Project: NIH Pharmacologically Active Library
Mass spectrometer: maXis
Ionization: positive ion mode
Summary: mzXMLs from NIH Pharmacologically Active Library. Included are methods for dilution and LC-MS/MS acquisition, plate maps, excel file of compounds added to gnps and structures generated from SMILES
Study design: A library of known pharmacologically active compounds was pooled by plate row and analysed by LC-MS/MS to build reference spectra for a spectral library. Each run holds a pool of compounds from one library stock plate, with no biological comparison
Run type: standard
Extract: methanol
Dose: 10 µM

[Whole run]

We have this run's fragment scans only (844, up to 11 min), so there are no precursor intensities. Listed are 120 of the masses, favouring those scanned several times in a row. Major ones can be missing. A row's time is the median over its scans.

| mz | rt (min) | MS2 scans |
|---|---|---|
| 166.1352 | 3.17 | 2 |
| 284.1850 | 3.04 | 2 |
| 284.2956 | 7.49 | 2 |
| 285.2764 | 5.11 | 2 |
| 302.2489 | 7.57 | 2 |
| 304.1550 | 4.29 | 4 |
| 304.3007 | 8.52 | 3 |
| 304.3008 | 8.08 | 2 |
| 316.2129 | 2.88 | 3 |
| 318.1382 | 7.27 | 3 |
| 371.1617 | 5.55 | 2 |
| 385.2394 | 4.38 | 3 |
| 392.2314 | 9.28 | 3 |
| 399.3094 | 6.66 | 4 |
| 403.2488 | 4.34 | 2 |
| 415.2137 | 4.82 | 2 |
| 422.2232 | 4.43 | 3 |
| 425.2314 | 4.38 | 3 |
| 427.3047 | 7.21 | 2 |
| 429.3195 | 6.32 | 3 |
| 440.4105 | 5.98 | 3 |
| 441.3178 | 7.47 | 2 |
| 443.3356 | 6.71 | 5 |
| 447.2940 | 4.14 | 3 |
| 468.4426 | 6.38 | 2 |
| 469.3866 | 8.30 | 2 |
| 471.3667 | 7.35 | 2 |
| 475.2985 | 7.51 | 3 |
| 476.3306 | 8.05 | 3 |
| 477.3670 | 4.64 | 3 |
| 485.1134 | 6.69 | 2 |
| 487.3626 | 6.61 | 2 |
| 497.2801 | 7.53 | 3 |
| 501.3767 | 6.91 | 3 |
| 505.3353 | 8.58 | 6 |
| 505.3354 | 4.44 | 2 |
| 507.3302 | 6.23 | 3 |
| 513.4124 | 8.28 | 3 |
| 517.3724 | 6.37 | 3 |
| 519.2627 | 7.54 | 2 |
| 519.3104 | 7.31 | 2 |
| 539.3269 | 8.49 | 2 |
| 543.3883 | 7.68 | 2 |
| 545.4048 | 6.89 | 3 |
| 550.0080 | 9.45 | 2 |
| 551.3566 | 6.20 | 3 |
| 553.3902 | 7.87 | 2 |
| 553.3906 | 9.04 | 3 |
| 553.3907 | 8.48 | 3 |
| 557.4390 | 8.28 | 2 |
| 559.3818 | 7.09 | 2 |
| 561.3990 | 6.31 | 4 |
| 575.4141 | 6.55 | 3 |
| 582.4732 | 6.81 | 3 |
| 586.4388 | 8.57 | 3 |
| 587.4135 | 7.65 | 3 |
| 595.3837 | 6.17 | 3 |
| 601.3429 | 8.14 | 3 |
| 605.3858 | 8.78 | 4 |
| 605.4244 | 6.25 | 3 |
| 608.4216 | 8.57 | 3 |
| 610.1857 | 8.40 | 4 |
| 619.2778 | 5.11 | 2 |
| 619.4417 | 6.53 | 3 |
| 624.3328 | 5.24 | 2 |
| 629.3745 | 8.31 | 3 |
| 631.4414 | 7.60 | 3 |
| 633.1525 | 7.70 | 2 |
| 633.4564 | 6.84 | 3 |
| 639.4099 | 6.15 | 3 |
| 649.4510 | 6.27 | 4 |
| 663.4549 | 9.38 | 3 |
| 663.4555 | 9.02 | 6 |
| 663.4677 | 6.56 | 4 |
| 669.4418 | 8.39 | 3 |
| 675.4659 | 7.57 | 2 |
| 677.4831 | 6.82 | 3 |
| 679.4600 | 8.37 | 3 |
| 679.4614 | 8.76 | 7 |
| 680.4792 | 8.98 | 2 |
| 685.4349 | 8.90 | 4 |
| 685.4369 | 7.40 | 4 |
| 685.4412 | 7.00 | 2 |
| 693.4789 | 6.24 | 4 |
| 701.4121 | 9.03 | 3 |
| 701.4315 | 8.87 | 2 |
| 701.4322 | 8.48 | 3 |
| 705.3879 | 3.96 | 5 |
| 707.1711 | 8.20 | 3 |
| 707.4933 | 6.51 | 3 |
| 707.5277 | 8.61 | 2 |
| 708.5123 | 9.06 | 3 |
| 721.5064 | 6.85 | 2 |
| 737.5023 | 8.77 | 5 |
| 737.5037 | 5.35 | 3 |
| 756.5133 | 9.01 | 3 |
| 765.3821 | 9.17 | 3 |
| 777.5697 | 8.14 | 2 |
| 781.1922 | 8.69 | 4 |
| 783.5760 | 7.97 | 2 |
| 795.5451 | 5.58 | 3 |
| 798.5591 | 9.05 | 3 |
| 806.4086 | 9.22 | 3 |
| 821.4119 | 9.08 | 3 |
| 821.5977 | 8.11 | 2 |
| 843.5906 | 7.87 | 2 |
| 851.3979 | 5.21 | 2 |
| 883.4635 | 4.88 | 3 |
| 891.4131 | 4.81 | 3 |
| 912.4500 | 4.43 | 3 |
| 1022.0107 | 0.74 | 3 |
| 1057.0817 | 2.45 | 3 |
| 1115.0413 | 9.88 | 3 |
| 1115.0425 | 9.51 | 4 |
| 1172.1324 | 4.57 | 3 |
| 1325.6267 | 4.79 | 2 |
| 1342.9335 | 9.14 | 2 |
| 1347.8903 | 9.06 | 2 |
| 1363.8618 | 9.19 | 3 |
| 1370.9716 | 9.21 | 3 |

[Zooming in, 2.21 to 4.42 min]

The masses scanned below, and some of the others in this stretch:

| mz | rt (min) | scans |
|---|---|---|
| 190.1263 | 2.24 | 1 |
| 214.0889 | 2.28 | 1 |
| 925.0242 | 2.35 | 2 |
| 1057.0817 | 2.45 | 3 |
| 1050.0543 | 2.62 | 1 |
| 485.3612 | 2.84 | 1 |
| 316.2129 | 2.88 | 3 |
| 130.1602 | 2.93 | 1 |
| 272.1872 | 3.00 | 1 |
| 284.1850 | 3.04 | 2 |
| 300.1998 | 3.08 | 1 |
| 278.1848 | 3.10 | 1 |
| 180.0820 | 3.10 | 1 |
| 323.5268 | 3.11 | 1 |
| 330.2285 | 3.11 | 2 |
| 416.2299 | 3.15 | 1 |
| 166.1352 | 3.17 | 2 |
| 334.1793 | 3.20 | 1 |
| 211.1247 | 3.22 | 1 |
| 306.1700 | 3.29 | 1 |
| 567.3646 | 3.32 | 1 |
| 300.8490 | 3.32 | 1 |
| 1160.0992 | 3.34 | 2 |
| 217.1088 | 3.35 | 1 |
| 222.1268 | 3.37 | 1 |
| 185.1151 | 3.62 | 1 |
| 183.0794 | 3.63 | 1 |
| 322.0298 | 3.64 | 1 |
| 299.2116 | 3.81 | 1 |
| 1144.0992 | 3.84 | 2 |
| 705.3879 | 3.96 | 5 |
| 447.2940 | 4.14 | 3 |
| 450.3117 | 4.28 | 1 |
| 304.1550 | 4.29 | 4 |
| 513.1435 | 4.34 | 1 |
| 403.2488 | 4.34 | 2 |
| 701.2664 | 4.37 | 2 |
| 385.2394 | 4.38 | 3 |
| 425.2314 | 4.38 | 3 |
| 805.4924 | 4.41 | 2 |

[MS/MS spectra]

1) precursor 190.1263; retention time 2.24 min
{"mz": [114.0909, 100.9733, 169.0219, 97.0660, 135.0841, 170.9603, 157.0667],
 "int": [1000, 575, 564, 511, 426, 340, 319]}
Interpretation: Ion C9H20NOS+, likely [M+H]+ of C9H19NOS; structure open. Confidence 0.74.
Fragment ions:
135.0841: C6H15OS+
114.0909: C6H12NO+
97.0660: C6H9O+
Structure candidates for C9H19NOS [M+H]+, most likely first:
EPTC, CCCN(CCC)C(=O)SCC: 18%
other: 82%

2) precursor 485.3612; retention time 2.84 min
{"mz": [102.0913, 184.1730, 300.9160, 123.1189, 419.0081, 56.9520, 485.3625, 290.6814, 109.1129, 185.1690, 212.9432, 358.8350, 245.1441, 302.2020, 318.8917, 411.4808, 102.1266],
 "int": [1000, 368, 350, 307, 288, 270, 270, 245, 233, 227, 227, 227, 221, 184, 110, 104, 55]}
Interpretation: Best ion formula, uncertain: C26H49N2O6+. A better scan would help confirm this. Some main peaks are unassigned, so the spectrum may be mixed.

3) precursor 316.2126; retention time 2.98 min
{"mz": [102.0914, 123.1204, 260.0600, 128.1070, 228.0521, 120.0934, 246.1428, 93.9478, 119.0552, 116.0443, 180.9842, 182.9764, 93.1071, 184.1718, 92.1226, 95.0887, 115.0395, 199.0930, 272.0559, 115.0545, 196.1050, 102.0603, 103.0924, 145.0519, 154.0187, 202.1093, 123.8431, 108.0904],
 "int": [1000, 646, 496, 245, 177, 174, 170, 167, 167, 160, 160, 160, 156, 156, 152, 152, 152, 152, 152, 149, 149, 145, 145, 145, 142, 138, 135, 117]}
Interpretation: Best ion formula, uncertain: C16H30NO5+. A better scan would help confirm this. Some main peaks are unassigned, so the spectrum may be mixed.

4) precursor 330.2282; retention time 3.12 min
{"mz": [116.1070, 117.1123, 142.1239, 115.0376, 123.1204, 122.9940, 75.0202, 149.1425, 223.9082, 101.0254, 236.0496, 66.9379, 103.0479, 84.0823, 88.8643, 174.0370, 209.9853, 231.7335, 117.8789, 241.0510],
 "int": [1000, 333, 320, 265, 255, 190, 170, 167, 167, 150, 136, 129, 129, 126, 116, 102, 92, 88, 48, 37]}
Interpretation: The ion is C17H32NO5+. A better scan would help confirm this.

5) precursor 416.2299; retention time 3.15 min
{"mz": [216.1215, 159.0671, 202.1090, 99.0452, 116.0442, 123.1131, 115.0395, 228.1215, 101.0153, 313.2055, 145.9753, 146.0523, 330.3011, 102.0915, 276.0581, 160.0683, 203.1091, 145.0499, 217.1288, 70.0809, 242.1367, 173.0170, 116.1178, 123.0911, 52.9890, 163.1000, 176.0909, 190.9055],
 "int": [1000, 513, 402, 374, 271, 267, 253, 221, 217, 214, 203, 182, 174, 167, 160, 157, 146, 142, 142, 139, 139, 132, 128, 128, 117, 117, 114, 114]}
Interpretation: Ion C20H34NO8+, likely [M+H]+ of C20H33NO8; structure open. A better scan would help confirm this. Confidence 0.89.
Fragment ions:
242.1367: C12H20NO4+
228.1215: C11H18NO4+
216.1215: C10H18NO4+
202.1090: C9H16NO4+
176.0909: C7H14NO4+
145.0499: C6H9O4+
115.0395: C5H7O3+
102.0915: C5H12NO+
99.0452: C5H7O2+
Structure candidates for C20H33NO8 [M+H]+, most likely first:
COC(=O)CCC(=O)OCCN1C(C)(C)CC(OC(=O)CCC(=O)O)CC1(C)C (in silico): 14%
other: 86%

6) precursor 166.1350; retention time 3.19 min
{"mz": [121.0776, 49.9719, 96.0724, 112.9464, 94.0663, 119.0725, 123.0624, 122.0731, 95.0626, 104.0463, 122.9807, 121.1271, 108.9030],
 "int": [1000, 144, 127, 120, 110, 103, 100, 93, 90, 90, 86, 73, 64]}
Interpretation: Ion C9H16N3+, likely [M+H]+ of C9H15N3; structure open. Some main peaks are unassigned, so the spectrum may be mixed.

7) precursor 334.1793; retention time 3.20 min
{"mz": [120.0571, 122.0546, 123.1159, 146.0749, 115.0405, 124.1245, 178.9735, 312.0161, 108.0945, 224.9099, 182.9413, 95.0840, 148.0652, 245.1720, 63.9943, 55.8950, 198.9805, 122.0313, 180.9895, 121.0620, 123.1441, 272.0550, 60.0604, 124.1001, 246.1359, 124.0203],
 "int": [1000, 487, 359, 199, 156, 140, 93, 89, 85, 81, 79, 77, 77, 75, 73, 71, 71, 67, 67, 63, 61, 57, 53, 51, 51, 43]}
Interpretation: Ion C20H25NNaO2+, likely [M+Na]+ of C20H25NO2; structure open. Another ion of the same compound would help confirm this. Confidence 0.84.

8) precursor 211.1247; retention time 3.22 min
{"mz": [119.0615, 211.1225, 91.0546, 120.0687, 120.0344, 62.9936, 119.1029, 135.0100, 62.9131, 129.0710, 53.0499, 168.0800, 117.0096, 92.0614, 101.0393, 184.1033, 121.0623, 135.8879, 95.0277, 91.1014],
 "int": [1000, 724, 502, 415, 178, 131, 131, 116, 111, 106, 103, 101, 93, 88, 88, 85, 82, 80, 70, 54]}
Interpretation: Best ion formula, uncertain: C14H15N2+. Confidence 0.61.
Fragment ions:
211.1225: precursor
168.0800: C12H10N+
129.0710: C10H9+
119.0615: C7H7N2+
101.0393: C8H5+
91.0546: C7H7+
Structure candidates for C14H14N2 [M+H]+, most likely first:
bis(3-methylphenyl)diazene, Cc1cccc(N=Nc2cccc(C)c2)c1: 11%
other: 89%

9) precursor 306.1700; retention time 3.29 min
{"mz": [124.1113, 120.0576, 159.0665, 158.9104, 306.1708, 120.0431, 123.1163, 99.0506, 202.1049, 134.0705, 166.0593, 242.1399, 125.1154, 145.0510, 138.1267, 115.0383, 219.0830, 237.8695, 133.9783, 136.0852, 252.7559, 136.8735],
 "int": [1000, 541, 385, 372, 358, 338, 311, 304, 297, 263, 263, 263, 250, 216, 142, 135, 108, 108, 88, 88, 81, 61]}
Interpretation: Ion C17H24NO4+, likely [M+H]+ of C17H23NO4; structure open. A better scan would help confirm this. Confidence 0.72.
Fragment ions:
306.1708: precursor
242.1399: C12H20NO4+
202.1049: C9H16NO4+
138.1267: C9H16N+
124.1113: C8H14N+
123.1163: C9H15+
120.0431: C7H6NO+
115.0383: C5H7O3+
Structure candidates for C17H23NO4 [M+H]+, most likely first:
COc1cc(OC)cc(C(=O)OC2CC3CCC(C2)N3C)c1: 10%
Convolvamine, COc1ccc(C(=O)OC2CC3CCC(C2)N3C)cc1OC: 10%
other: 80%

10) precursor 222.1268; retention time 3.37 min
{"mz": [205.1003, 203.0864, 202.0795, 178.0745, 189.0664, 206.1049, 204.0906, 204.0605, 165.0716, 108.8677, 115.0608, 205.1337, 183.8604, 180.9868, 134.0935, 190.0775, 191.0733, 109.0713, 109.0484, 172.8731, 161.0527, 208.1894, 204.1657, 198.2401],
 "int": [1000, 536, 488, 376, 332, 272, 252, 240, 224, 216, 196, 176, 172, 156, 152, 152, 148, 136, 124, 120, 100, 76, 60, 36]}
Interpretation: The ion is C16H16N+. Some main peaks are unassigned, so the spectrum may be mixed.

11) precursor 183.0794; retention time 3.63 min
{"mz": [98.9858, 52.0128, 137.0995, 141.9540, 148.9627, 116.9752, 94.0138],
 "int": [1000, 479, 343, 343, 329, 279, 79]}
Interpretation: Best ion formula, uncertain: C6H16O4P+. A better scan would help confirm this. Some main peaks are unassigned, so the spectrum may be mixed.

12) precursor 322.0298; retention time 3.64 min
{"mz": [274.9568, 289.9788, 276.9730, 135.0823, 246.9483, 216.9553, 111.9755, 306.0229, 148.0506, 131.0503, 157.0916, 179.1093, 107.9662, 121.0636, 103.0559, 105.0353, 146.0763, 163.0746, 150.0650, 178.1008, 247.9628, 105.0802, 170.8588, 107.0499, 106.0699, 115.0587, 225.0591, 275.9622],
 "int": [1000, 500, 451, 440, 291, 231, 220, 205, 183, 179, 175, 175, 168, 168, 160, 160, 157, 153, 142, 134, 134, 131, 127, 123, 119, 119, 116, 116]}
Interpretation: The ion is C12H13BrN5O+. A better scan would help confirm this. Some main peaks are unassigned, so the spectrum may be mixed.

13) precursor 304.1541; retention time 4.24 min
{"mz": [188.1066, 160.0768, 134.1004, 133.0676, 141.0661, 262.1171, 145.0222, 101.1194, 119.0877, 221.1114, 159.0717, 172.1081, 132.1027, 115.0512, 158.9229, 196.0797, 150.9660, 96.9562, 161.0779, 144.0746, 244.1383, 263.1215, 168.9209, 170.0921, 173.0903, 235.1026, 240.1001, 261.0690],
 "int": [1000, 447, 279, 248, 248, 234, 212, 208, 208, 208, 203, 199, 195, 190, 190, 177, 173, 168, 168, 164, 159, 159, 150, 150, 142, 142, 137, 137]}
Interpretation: Best ion formula, uncertain: C17H22NO4+. Some main peaks are unassigned, so the spectrum may be mixed.

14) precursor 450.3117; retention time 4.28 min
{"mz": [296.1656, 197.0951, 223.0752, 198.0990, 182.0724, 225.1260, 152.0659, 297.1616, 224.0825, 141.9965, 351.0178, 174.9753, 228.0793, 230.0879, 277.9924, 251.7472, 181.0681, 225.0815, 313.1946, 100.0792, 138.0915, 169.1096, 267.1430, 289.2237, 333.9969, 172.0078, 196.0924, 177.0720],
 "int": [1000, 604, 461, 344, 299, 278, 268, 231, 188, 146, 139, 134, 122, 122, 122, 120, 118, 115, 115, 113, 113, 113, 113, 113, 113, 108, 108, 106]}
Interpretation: Tentatively Snc 80, C=CCN1CC(C)N(C(c2ccc(C(=O)N(CC)CC)cc2)c2cccc(OC)c2)CC1C (C28H39N3O2, [M+H]+). Confidence 0.58.
Fragment ions:
297.1616: C18H21N2O2+
296.1656: C19H22NO2+
289.2237: C18H29N2O+
228.0793: C17H10N+
225.1260: C16H17O+
224.0825: C13H10N3O+
223.0752: C15H11O2+
197.0951: C14H13O+
138.0915: C8H12NO+
Structure candidates for C28H39N3O2 [M+H]+, most likely first:
Snc 80, C=CCN1CC(C)N(C(c2ccc(C(=O)N(CC)CC)cc2)c2cccc(OC)c2)CC1C: 58%
C=CCN1CC(C)N(C(c2ccc(C(=O)NC(C)(C)C)cc2)c2cccc(OC)c2)CC1C: 3%
other: 39%

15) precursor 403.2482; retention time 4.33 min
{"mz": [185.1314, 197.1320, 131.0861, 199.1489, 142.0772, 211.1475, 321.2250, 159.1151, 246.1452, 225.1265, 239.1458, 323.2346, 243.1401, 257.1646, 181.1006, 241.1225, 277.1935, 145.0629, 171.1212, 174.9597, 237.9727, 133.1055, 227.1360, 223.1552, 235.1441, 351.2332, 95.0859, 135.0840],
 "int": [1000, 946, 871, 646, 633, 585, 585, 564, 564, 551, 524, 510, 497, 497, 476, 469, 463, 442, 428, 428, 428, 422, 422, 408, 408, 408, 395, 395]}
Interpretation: Best ion formula, uncertain: C24H35O5+. Confidence 0.62.
Fragment ions:
323.2346: C23H31O+
277.1935: C21H25+
243.1401: C16H19O2+
241.1225: C16H17O2+
225.1265: C16H17O+
223.1552: C10H23O5+
211.1475: C16H19+
199.1489: C15H19+
197.1320: C15H17+
185.1314: C14H17+
181.1006: C14H13+
159.1151: C12H15+
145.0629: C10H9O+
131.0861: C10H11+
95.0859: C7H11+

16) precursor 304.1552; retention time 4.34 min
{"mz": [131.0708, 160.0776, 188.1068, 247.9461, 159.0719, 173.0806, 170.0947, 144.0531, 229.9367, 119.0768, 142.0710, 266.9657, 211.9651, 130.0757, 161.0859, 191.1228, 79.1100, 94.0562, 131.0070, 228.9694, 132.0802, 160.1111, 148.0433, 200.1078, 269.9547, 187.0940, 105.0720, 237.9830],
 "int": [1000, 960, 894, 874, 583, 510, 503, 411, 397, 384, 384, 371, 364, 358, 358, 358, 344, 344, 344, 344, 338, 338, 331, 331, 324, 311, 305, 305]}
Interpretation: Best ion formula, uncertain: C17H22NO4+. Some main peaks are unassigned, so the spectrum may be mixed.

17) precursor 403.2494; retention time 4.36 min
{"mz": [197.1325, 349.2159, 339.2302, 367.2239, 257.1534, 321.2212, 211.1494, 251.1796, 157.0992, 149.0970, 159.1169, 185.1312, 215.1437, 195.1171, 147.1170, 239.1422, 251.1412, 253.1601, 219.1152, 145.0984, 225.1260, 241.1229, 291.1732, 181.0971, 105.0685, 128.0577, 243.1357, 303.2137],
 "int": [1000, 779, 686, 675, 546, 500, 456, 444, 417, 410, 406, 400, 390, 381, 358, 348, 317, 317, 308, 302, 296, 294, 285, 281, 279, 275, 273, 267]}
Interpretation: Tentatively Dehydrocholic acid, CC(CCC(=O)O)C1CCC2C3C(=O)CC4CC(=O)CCC4(C)C3CC(=O)C12C (C24H34O5, [M+H]+). Confidence 0.63.
Fragment ions:
367.2239: C24H31O3+
349.2159: C24H29O2+
339.2302: C23H31O2+
321.2212: C23H29O+
303.2137: C16H31O5+
291.1732: C21H23O+
257.1534: C17H21O2+
253.1601: C18H21O+
251.1796: C19H23+
243.1357: C16H19O2+
241.1229: C16H17O2+
239.1422: C17H19O+
225.1260: C16H17O+
219.1152: C17H15+
215.1437: C15H19O+
211.1494: C16H19+
197.1325: C15H17+
195.1171: C15H15+
185.1312: C14H17+
159.1169: C12H15+
157.0992: C12H13+
149.0970: C10H13O+
147.1170: C11H15+
105.0685: C8H9+
Structure candidates for C24H34O5 [M+H]+, most likely first:
Dehydrocholic acid, CC(CCC(=O)O)C1CCC2C3C(=O)CC4CC(=O)CCC4(C)C3CC(=O)C12C: 63%
CC(CCC(=O)O)C1CCC2C3CC(=O)C4CC(=O)CCC4(C)C3CC(=O)C12C: 8%
3,12,15-Trioxo-5beta-cholan-24-oic Acid, CC(CCC(=O)O)C1CC(=O)C2C3CCC4CC(=O)CCC4(C)C3CC(=O)C12C: 3%
other: 26%

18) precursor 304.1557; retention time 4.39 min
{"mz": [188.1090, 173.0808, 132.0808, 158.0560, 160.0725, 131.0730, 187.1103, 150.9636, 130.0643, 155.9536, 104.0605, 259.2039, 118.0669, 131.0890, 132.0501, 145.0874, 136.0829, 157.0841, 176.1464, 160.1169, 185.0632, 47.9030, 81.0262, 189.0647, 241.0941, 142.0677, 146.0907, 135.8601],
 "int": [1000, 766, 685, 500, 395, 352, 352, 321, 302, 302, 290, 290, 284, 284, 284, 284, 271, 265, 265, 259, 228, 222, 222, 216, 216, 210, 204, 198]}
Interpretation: Best ion formula, uncertain: C17H22NO4+. Some main peaks are unassigned, so the spectrum may be mixed.

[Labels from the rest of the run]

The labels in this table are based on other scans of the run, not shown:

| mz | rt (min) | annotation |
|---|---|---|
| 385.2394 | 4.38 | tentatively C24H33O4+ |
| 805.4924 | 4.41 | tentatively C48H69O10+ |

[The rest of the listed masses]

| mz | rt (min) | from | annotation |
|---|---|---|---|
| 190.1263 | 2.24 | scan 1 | probably C9H19NOS [M+H]+ |
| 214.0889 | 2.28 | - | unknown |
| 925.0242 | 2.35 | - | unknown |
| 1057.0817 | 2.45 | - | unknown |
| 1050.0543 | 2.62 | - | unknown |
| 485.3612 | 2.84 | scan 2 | tentatively C26H49N2O6+ (the spectrum may be mixed) |
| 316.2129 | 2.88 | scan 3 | tentatively C16H30NO5+ (the spectrum may be mixed) |
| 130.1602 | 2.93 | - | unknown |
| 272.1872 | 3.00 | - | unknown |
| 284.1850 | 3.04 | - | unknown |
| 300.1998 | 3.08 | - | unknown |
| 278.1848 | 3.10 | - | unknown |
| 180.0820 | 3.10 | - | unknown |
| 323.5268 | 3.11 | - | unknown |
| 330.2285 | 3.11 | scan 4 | probably C17H32NO5+ |
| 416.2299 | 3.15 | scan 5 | probably C20H33NO8 [M+H]+ |
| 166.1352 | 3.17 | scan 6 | probably C9H15N3 [M+H]+ (the spectrum may be mixed) |
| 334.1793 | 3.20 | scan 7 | probably C20H25NO2 [M+Na]+ |
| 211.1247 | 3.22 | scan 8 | tentatively C14H15N2+ |
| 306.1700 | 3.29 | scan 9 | probably C17H23NO4 [M+H]+ |
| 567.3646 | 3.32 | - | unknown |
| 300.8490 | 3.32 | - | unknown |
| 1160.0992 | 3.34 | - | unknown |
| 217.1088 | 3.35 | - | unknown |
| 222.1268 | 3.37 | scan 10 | probably C16H16N+ (the spectrum may be mixed) |
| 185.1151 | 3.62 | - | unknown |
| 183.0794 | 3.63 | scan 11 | tentatively C6H16O4P+ (the spectrum may be mixed) |
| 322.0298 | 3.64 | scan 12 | probably C12H13BrN5O+ (the spectrum may be mixed) |
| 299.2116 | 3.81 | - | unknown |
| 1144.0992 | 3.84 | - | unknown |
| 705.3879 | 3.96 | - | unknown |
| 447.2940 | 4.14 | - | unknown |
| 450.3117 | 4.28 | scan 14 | tentatively Snc 80, C28H39N3O2 [M+H]+ |
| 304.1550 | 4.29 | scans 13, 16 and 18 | tentatively C17H22NO4+ (the spectrum may be mixed) |
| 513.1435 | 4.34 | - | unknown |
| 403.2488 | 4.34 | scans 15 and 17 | tentatively Dehydrocholic acid, C24H34O5 [M+H]+ |
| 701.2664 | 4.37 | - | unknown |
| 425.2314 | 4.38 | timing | probably [M+Na]+ of the molecule that gives 403.2488 (tentatively Dehydrocholic acid) |

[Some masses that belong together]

- At 4.34 min, 2 masses probably come from one molecule, tentatively Dehydrocholic acid (C24H34O5): 403.2488 [M+H]+ and 425.2314 [M+Na]+.